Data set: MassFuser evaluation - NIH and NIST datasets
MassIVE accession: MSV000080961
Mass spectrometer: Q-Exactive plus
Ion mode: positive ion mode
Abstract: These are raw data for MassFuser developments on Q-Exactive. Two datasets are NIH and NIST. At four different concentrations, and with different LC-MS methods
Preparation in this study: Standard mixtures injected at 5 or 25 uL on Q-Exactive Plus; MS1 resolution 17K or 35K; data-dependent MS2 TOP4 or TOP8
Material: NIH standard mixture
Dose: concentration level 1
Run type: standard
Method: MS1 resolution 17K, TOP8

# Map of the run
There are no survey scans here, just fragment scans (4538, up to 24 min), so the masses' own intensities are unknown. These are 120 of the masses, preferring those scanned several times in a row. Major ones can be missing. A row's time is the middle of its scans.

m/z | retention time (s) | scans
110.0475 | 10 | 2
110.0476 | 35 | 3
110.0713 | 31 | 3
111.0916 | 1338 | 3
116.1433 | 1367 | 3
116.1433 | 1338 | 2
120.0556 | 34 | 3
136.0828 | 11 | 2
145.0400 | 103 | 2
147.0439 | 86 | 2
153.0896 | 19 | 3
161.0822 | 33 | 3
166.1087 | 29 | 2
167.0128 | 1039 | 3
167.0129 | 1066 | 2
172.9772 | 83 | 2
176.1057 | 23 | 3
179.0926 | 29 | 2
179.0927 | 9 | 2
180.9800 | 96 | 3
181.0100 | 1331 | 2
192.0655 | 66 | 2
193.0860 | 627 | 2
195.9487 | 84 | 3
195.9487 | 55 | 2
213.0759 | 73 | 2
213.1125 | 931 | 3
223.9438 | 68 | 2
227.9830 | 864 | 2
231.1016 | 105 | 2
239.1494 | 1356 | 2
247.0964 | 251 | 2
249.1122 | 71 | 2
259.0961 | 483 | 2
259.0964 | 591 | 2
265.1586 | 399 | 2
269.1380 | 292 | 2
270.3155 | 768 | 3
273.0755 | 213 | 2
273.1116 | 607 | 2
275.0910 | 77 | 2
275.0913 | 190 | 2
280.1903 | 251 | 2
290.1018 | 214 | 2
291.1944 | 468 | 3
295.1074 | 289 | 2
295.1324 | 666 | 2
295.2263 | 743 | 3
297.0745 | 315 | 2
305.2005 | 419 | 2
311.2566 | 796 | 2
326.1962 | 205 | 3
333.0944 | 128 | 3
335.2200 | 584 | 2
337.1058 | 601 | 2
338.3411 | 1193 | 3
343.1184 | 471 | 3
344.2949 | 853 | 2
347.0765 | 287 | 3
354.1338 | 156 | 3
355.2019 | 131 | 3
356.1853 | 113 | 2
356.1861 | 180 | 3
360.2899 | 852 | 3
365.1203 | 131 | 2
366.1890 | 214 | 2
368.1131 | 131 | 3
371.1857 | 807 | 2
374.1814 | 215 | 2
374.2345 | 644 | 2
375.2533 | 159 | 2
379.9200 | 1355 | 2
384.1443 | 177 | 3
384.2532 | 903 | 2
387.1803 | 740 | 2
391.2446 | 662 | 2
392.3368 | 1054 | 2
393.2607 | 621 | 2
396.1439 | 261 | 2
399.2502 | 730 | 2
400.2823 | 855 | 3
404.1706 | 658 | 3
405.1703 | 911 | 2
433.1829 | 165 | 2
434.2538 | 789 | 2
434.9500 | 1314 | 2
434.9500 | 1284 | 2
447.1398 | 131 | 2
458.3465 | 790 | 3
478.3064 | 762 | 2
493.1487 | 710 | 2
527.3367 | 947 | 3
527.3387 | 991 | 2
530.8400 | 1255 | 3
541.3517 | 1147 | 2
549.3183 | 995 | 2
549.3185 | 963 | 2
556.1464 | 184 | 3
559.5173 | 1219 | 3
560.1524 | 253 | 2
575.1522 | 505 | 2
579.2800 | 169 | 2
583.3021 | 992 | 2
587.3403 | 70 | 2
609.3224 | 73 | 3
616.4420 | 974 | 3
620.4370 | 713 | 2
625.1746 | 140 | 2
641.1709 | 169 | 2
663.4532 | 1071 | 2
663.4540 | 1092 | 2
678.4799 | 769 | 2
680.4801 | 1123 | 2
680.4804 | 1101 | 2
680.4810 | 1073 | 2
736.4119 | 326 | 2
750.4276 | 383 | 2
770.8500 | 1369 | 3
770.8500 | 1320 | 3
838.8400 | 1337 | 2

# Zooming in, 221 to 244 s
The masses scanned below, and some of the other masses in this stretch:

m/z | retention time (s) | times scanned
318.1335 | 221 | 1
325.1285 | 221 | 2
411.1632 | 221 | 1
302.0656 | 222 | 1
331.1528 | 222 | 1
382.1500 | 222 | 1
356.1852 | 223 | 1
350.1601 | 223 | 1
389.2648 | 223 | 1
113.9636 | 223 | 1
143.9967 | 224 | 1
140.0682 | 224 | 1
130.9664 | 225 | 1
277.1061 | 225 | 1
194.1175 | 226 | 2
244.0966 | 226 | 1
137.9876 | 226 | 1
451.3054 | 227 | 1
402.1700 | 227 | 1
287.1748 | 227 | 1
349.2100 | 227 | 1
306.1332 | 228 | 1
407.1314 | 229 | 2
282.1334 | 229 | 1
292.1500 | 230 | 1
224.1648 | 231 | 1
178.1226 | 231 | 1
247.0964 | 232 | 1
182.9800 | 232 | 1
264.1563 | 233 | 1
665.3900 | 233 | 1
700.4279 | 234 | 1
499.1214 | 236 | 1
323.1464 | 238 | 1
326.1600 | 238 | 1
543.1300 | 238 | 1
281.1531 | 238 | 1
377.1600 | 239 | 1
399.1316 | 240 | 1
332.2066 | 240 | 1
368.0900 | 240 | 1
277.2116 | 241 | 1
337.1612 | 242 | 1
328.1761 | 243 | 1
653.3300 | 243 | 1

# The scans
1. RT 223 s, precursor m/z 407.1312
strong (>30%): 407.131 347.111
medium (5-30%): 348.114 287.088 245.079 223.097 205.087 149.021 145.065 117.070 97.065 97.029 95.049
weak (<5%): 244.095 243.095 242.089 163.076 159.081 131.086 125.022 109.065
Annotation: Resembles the [M+Na]+ spectrum of [(E)-3-acetyloxy-6,7-dihydroxy-7-(6-oxo-2,3-dihydropyran-2-yl)hept-4-en-2-yl] acetate (CC(=O)OC(C)C(C=CC(O)C(O)C1CC=CC(=O)O1)OC(C)=O, m/z 365.1207); the precursor differs by +C2H2O. 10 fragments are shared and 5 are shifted. So [M+Na]+ of C18H24O9. Suggests an acetyl group added. Treat the relationship as a lead only.
Peak formulas, by exact mass: 95.049 C6H7O+; 97.029 C5H5O2+; 97.065 C6H9O+; 109.065 C7H9O+; 117.070 C9H9+; 131.086 C10H11+; 145.065 C10H9O+; 149.021 C6H6NaO3+; 159.081 C11H11O+; 163.076 C10H11O2+; 223.097 C12H15O4+ (loss of C6H9NaO5); 245.079 C12H14NaO4+ (loss of C6H10O5); 287.088 C14H16NaO5+ (loss of C4H8O4); 347.111 C16H20NaO7+ (loss of C2H4O2); 407.131 C18H24NaO9+ precursor

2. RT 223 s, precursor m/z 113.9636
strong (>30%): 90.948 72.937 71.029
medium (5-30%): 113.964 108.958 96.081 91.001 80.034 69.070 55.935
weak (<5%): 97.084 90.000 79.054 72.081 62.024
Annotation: Likely iron adduct ion: FeC2H4NO+. Confidence 0.97.

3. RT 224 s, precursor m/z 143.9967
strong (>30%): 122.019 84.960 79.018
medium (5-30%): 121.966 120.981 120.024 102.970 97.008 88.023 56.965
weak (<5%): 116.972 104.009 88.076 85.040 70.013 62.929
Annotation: Likely inorganic or metal-containing ion. A better scan would help confirm this. Confidence 0.78.

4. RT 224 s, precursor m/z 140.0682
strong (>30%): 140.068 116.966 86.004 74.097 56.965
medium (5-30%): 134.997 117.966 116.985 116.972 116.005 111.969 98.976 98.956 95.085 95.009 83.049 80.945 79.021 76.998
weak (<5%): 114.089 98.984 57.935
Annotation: No annotation.

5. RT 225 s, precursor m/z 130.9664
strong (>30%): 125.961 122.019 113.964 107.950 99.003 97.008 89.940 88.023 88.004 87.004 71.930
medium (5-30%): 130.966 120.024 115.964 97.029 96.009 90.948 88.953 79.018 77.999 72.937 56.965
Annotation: Likely iron adduct ion: FeC2H5NO2+. Confidence 0.97.

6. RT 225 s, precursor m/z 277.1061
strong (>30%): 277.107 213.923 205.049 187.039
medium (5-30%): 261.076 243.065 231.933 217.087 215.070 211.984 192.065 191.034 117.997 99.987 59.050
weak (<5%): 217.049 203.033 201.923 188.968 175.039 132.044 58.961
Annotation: C15H17O5+; most likely C15H16O5 as [M+H]+. No structure assigned. Confidence 0.83.
Peak formulas, by exact mass: 59.050 C3H7O+; 175.039 C10H7O3+ (loss of C5H10O2); 187.039 C11H7O3+ (loss of C4H10O2); 191.034 C10H7O4+ (loss of C5H10O); 205.049 C11H9O4+ (loss of C4H8O); 215.070 C13H11O3+ (loss of C2H6O2); 217.049 C12H9O4+ (loss of C3H8O); 217.087 C13H13O3+ (loss of C2H4O2); 243.065 C14H11O4+; 261.076 C14H13O5+ (loss of CH4); 277.107 C15H17O5+ precursor
Structure candidates for C15H16O5 [M+H]+, most likely first: COC1c2cc3ccc(=O)oc3cc2OC1C(C)(C)O (in silico) (0.13); COC1c2c(ccc3ccc(=O)oc23)OC1C(C)(C)O (0.03); not listed (0.84)

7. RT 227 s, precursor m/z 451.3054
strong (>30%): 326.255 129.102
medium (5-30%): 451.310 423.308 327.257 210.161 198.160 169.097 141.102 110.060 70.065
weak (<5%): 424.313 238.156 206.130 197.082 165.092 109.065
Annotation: Low-mass fragments fit 141.102 C7H13N2O+, 129.102 C6H13N2O+, 110.060 C6H8NO+, 70.065 C4H8N+.

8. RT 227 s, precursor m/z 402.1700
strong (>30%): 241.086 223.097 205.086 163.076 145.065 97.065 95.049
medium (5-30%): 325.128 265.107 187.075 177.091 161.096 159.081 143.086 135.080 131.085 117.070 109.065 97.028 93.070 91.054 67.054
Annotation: Ranked ion formulas (unconfirmed): C25H24NO4+ 0.84. Under C25H24NO4+: fragment formulas: 241.086 C15H13O3+, 223.097 C12H15O4+, 205.086 C12H13O3+, 187.075 C12H11O2+, 177.091 C11H13O2+, 163.076 C10H11O2+, 161.096 C11H13O+, 159.081 C11H11O+, 145.065 C10H9O+, 143.086 C11H11+, 135.080 C9H11O+, 131.085 C10H11+, 117.070 C9H9+, 109.065 C7H9O+, 97.065 C6H9O+, 97.028 C5H5O2+, 95.049 C6H7O+, 93.070 C7H9+, 91.054 C7H7+, 67.054 C5H7+.

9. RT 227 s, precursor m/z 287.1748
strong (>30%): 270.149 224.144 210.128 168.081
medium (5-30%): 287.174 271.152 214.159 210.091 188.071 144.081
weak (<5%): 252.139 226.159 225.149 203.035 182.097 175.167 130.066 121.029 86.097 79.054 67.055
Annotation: [M+H]+ of C17H22N2O2, probably CCCCCC1NC(C(=O)O)Cc2c1[nH]c1ccccc21. Confidence 0.71.
Peak formulas, by exact mass: 144.081 C10H10N+ (loss of C7H13NO2); 168.081 C12H10N+ (loss of C5H13NO2); 188.071 C11H10NO2+ (loss of C6H13N); 210.091 C14H12NO+; 210.128 C15H16N+ (loss of C2H7NO2); 214.159 C15H20N+ (loss of C2H3NO2); 224.144 C16H18N+ (loss of CH5NO2); 270.149 C17H20NO2+ (loss of NH3); 287.174 C17H23N2O2+ precursor
Structure candidates for C17H22N2O2 [M+H]+, most likely first: CCCCCC1NC(C(=O)O)Cc2c1[nH]c1ccccc21 (0.71); not listed (0.29)

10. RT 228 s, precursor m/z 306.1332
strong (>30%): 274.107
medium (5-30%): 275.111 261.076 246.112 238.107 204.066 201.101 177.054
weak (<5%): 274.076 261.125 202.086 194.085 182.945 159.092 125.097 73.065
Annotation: Ion formula probably C16H20NO5+. Confidence 0.88.
Peak formulas, by exact mass: 73.065 C4H9O+; 177.054 C10H9O3+ (loss of C6H11NO2); 202.086 C12H12NO2+ (loss of C4H8O3); 204.066 C11H10NO3+ (loss of C5H10O2); 238.107 C12H16NO4+ (loss of C4H4O); 246.112 C14H16NO3+ (loss of C2H4O2); 261.076 C14H13O5+ (loss of C2H7N); 274.107 C15H16NO4+ (loss of CH4O)
Structure candidates for C16H19NO5 [M+H]+, most likely first: COC(=O)C1=C(C(=O)OC)C2C=CC1C1(C)N=C(OC)C21C (0.13); not listed (0.87)

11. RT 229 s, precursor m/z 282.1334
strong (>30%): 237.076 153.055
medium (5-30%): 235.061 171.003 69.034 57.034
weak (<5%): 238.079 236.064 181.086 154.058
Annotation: Ion formula probably C14H20NO5+. Confidence 0.70.
Peak formulas, by exact mass: 57.034 C3H5O+; 69.034 C4H5O+; 153.055 C8H9O3+ (loss of C6H11NO2); 237.076 C12H13O5+ (loss of C2H7N)

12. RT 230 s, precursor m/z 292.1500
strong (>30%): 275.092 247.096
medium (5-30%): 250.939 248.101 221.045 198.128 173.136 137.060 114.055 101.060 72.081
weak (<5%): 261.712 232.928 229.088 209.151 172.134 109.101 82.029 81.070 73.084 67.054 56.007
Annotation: Low-mass fragments fit 114.055 C5H8NO2+, 101.060 C5H9O2+, 72.081 C4H10N+.

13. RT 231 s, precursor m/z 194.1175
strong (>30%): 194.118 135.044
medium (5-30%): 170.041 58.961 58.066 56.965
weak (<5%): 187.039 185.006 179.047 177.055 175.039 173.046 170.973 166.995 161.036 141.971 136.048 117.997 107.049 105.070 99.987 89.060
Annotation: C11H16NO2+; most likely C11H15NO2 as [M+H]+. No structure assigned. Confidence 0.91.
Peak formulas, by exact mass: 58.066 C3H8N+ (loss of C8H8O2); 135.044 C8H7O2+ (loss of C3H9N); 194.118 C11H16NO2+ precursor

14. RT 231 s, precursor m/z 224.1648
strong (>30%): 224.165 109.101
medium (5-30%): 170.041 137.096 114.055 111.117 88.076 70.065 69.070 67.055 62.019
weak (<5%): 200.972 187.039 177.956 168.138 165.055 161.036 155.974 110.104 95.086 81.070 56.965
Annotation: Ion formula C13H22NO2+; adduct and structure open. Confidence 0.98.
Peak formulas, by exact mass: 67.055 C5H7+ (loss of C8H15NO2); 69.070 C5H9+ (loss of C8H13NO2); 70.065 C4H8N+ (loss of C9H14O2); 88.076 C4H10NO+ (loss of C9H12O); 95.086 C7H11+ (loss of C6H11NO2); 109.101 C8H13+ (loss of C5H9NO2); 111.117 C8H15+ (loss of C5H7NO2); 114.055 C5H8NO2+ (loss of C8H14); 137.096 C9H13O+ (loss of C4H9NO); 168.138 C10H18NO+ (loss of C3H4O); 224.165 C13H22NO2+ precursor

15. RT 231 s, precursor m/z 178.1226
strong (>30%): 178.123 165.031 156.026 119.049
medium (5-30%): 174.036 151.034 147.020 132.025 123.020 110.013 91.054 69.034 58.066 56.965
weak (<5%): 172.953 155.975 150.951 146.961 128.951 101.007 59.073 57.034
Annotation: Ion formula probably C11H16NO+.

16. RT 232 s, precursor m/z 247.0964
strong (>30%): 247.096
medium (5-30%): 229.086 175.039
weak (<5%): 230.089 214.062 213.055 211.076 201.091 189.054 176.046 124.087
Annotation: Neutral formula C14H14O4 ([M+H]+); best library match Marmesin, SMILES CC(C)(O)C1Cc2cc3ccc(=O)oc3cc2O1.
Peak formulas, by exact mass: 175.039 C10H7O3+ (loss of C4H8O); 211.076 C14H11O2+ (loss of 2 H2O); 229.086 C14H13O3+ (loss of H2O); 247.096 C14H15O4+ precursor

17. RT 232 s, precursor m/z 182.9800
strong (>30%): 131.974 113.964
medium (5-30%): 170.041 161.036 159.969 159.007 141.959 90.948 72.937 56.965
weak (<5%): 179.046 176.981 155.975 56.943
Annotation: Likely inorganic or metal-containing ion. Confidence 0.80.

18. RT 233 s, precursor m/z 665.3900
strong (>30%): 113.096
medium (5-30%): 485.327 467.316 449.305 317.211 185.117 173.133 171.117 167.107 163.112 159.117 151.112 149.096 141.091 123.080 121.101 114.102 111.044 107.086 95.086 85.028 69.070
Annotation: Ion formula C36H57O11+; adduct and structure open. Confidence 1.00. Class: Steroids and steroid derivatives.
Peak formulas, by exact mass: 69.070 C5H9+; 85.028 C4H5O2+; 95.086 C7H11+; 107.086 C8H11+; 111.044 C6H7O2+; 113.096 C7H13O+; 121.101 C9H13+; 123.080 C8H11O+; 141.091 C8H13O2+; 149.096 C10H13O+; 151.112 C10H15O+; 159.117 C12H15+; 163.112 C11H15O+; 167.107 C10H15O2+; 171.117 C13H15+; 173.133 C13H17+; 185.117 C10H17O3+; 317.211 C20H29O3+; 467.316 C30H43O4+ (loss of C6H14O7); 485.327 C30H45O5+ (loss of C6H12O6)

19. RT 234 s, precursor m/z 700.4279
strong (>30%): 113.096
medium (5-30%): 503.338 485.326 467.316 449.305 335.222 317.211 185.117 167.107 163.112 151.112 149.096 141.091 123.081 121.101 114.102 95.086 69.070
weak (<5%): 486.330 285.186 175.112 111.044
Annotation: C36H62NO12+; most likely C36H58O12 as [M+NH4]+. No structure assigned. Confidence 0.99.
Peak formulas, by exact mass: 69.070 C5H9+; 95.086 C7H11+; 111.044 C6H7O2+; 113.096 C7H13O+; 121.101 C9H13+; 123.081 C8H11O+; 141.091 C8H13O2+; 149.096 C10H13O+; 151.112 C10H15O+; 163.112 C11H15O+; 167.107 C10H15O2+; 175.112 C12H15O+; 185.117 C10H17O3+; 285.186 C19H25O2+; 317.211 C20H29O3+; 335.222 C20H31O4+; 503.338 C30H47O6+ (loss of C6H15NO6)

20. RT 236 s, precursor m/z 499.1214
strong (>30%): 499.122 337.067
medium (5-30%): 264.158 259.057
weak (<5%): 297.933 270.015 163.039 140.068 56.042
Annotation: C23H24NaO11+; most likely C23H24O11 as [M+Na]+. No structure assigned. Confidence 0.95.
Peak formulas, by exact mass: 163.039 C9H7O3+; 259.057 C12H12NaO5+; 337.067 C17H14NaO6+ (loss of C6H10O5); 499.122 C23H24NaO11+ precursor

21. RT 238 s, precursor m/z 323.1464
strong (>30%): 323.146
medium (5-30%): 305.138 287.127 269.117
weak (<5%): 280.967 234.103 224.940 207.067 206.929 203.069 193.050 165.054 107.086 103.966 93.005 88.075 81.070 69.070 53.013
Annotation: Low-mass fragments fit 107.086 C8H11+, 88.075 C4H10NO+, 81.070 C6H9+, 69.070 C5H9+, 53.013 C2HN2+.

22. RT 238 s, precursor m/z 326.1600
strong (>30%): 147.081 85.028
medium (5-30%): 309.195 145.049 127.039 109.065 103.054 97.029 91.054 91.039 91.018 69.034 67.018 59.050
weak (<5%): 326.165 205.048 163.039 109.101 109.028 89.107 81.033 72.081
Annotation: C16H24NO6+; most likely C16H20O6 as [M+NH4]+. No structure assigned. Confidence 0.99.
Peak formulas, by exact mass: 59.050 C3H7O+; 67.018 C4H3O+; 69.034 C4H5O+; 81.033 C5H5O+; 85.028 C4H5O2+; 91.039 C3H7O3+; 91.054 C7H7+; 97.029 C5H5O2+; 103.054 C8H7+; 109.028 C6H5O2+; 109.065 C7H9O+; 109.101 C8H13+; 127.039 C6H7O3+ (loss of C10H17NO3); 145.049 C6H9O4+ (loss of C10H15NO2); 147.081 C10H11O+ (loss of C6H13NO5); 163.039 C9H7O3+ (loss of C7H17NO3)
Structure candidates for C16H20O6 [M+NH4]+, most likely first: 4,6,8-Decatriynyl beta-glucopyranoside, CC#CC#CC#CCCCOC1OC(CO)C(O)C(O)C1O (0.46); not listed (0.54)

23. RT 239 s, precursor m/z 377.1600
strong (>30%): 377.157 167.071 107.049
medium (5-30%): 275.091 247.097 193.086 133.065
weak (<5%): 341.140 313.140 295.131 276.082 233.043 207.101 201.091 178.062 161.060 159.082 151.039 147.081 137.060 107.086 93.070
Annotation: Ranked ion formulas (unconfirmed): C20H25O7+ 0.82. Under C20H25O7+: fragment formulas: 341.140 C20H21O5+, 275.091 C15H15O5+, 247.097 C14H15O4+, 207.101 C12H15O3+, 201.091 C13H13O2+, 193.086 C11H13O3+, 167.071 C9H11O3+, 161.060 C10H9O2+, 151.039 C8H7O3+, 147.081 C10H11O+, 137.060 C8H9O2+, 133.065 C9H9O+, 107.086 C8H11+, 107.049 C7H7O+, 93.070 C7H9+.

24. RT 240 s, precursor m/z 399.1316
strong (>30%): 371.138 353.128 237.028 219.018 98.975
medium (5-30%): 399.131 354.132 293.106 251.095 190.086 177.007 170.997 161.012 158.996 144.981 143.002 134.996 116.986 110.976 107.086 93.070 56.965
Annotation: Likely calcium adduct ion: CaC15H25N3O7+. Confidence 0.64.

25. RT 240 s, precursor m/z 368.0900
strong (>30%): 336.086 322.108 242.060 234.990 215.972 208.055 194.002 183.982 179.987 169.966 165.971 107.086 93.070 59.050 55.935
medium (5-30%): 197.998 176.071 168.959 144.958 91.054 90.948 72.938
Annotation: Likely iron adduct ion: FeC14H22N3O5+. Confidence 0.73.

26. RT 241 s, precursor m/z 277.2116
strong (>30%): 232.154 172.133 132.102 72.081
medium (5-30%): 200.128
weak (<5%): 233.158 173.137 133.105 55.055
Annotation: Ion formula probably C13H29N2O4+. Confidence 0.88.
Peak formulas, by exact mass: 72.081 C4H10N+; 132.102 C6H14NO2+ (loss of C7H15NO2); 172.133 C9H18NO2+ (loss of C4H11NO2); 200.128 C10H18NO3+; 232.154 C11H22NO4+ (loss of C2H7N)

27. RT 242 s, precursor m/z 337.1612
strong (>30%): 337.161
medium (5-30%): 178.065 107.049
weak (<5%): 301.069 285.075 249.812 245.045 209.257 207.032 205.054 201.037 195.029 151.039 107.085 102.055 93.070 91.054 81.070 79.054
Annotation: C16H26NaO6+; most likely C16H26O6 as [M+Na]+. No structure assigned. This ion alone may not settle the call. Confidence 0.86.
Peak formulas, by exact mass: 79.054 C6H7+; 81.070 C6H9+; 91.054 C7H7+; 93.070 C7H9+; 107.049 C7H7O+; 107.085 C8H11+; 151.039 C8H7O3+; 201.037 C6H10NaO6+ (loss of C10H16); 337.161 C16H26NaO6+ precursor

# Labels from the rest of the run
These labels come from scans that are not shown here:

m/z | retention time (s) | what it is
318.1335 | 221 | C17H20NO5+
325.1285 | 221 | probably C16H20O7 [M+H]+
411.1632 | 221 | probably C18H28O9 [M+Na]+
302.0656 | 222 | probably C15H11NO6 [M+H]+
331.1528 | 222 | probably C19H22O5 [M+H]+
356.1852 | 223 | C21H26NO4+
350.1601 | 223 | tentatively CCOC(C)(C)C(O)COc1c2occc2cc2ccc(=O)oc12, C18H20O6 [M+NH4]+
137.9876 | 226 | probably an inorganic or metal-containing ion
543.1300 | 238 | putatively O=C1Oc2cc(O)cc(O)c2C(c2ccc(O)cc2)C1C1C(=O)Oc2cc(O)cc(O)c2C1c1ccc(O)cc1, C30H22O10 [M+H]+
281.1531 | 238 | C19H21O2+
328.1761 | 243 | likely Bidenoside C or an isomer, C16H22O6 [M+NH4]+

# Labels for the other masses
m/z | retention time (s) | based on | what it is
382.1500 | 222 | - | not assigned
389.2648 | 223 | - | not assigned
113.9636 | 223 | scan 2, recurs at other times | probably an iron adduct ion (perhaps background, or a peak's tail)
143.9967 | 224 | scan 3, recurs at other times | probably an inorganic or metal-containing ion (perhaps background, or a peak's tail)
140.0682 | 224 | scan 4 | not assigned
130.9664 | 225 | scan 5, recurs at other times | probably an iron adduct ion (perhaps background, or a peak's tail)
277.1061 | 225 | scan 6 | probably C15H16O5 [M+H]+
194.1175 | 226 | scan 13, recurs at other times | probably C11H15NO2 [M+H]+ (perhaps background, or a peak's tail)
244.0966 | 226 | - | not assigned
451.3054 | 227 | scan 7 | not assigned
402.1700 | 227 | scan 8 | not assigned
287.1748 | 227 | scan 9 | likely CCCCCC1NC(C(=O)O)Cc2c1[nH]c1ccccc21, C17H22N2O2 [M+H]+
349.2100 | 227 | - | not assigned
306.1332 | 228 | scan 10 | tentatively C16H20NO5+
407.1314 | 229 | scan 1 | probably C18H24O9 [M+Na]+
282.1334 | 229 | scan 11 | tentatively C14H20NO5+
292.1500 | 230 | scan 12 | not assigned
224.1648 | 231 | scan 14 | C13H22NO2+
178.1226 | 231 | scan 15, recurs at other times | tentatively C11H16NO+ (perhaps background, or a peak's tail)
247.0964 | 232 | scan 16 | putatively Marmesin, C14H14O4 [M+H]+
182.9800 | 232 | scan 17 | probably an inorganic or metal-containing ion
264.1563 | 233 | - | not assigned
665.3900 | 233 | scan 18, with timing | probably [M+H-H2O]+ of the molecule that gives 700.4279 (C36H58O12)
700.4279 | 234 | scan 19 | probably C36H58O12 [M+NH4]+
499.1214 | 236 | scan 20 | probably C23H24O11 [M+Na]+
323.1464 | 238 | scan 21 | not assigned
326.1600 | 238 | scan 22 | probably C16H20O6 [M+NH4]+
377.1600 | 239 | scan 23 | not assigned
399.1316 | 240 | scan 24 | probably a calcium adduct ion
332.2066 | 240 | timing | probably [M+NH4]+ of the molecule that gives 337.1612 (C16H26O6)
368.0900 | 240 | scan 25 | probably an iron adduct ion
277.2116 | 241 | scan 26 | tentatively C13H29N2O4+
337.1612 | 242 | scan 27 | probably C16H26O6 [M+Na]+
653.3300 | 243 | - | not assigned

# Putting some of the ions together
- At 234 s, 2 masses probably come from one molecule, C36H58O12: 700.4279 [M+NH4]+ and 665.3900 [M+H-H2O]+.
- At 242 s, 2 masses probably come from one molecule, C16H26O6: 337.1612 [M+Na]+ and 332.2066 [M+NH4]+.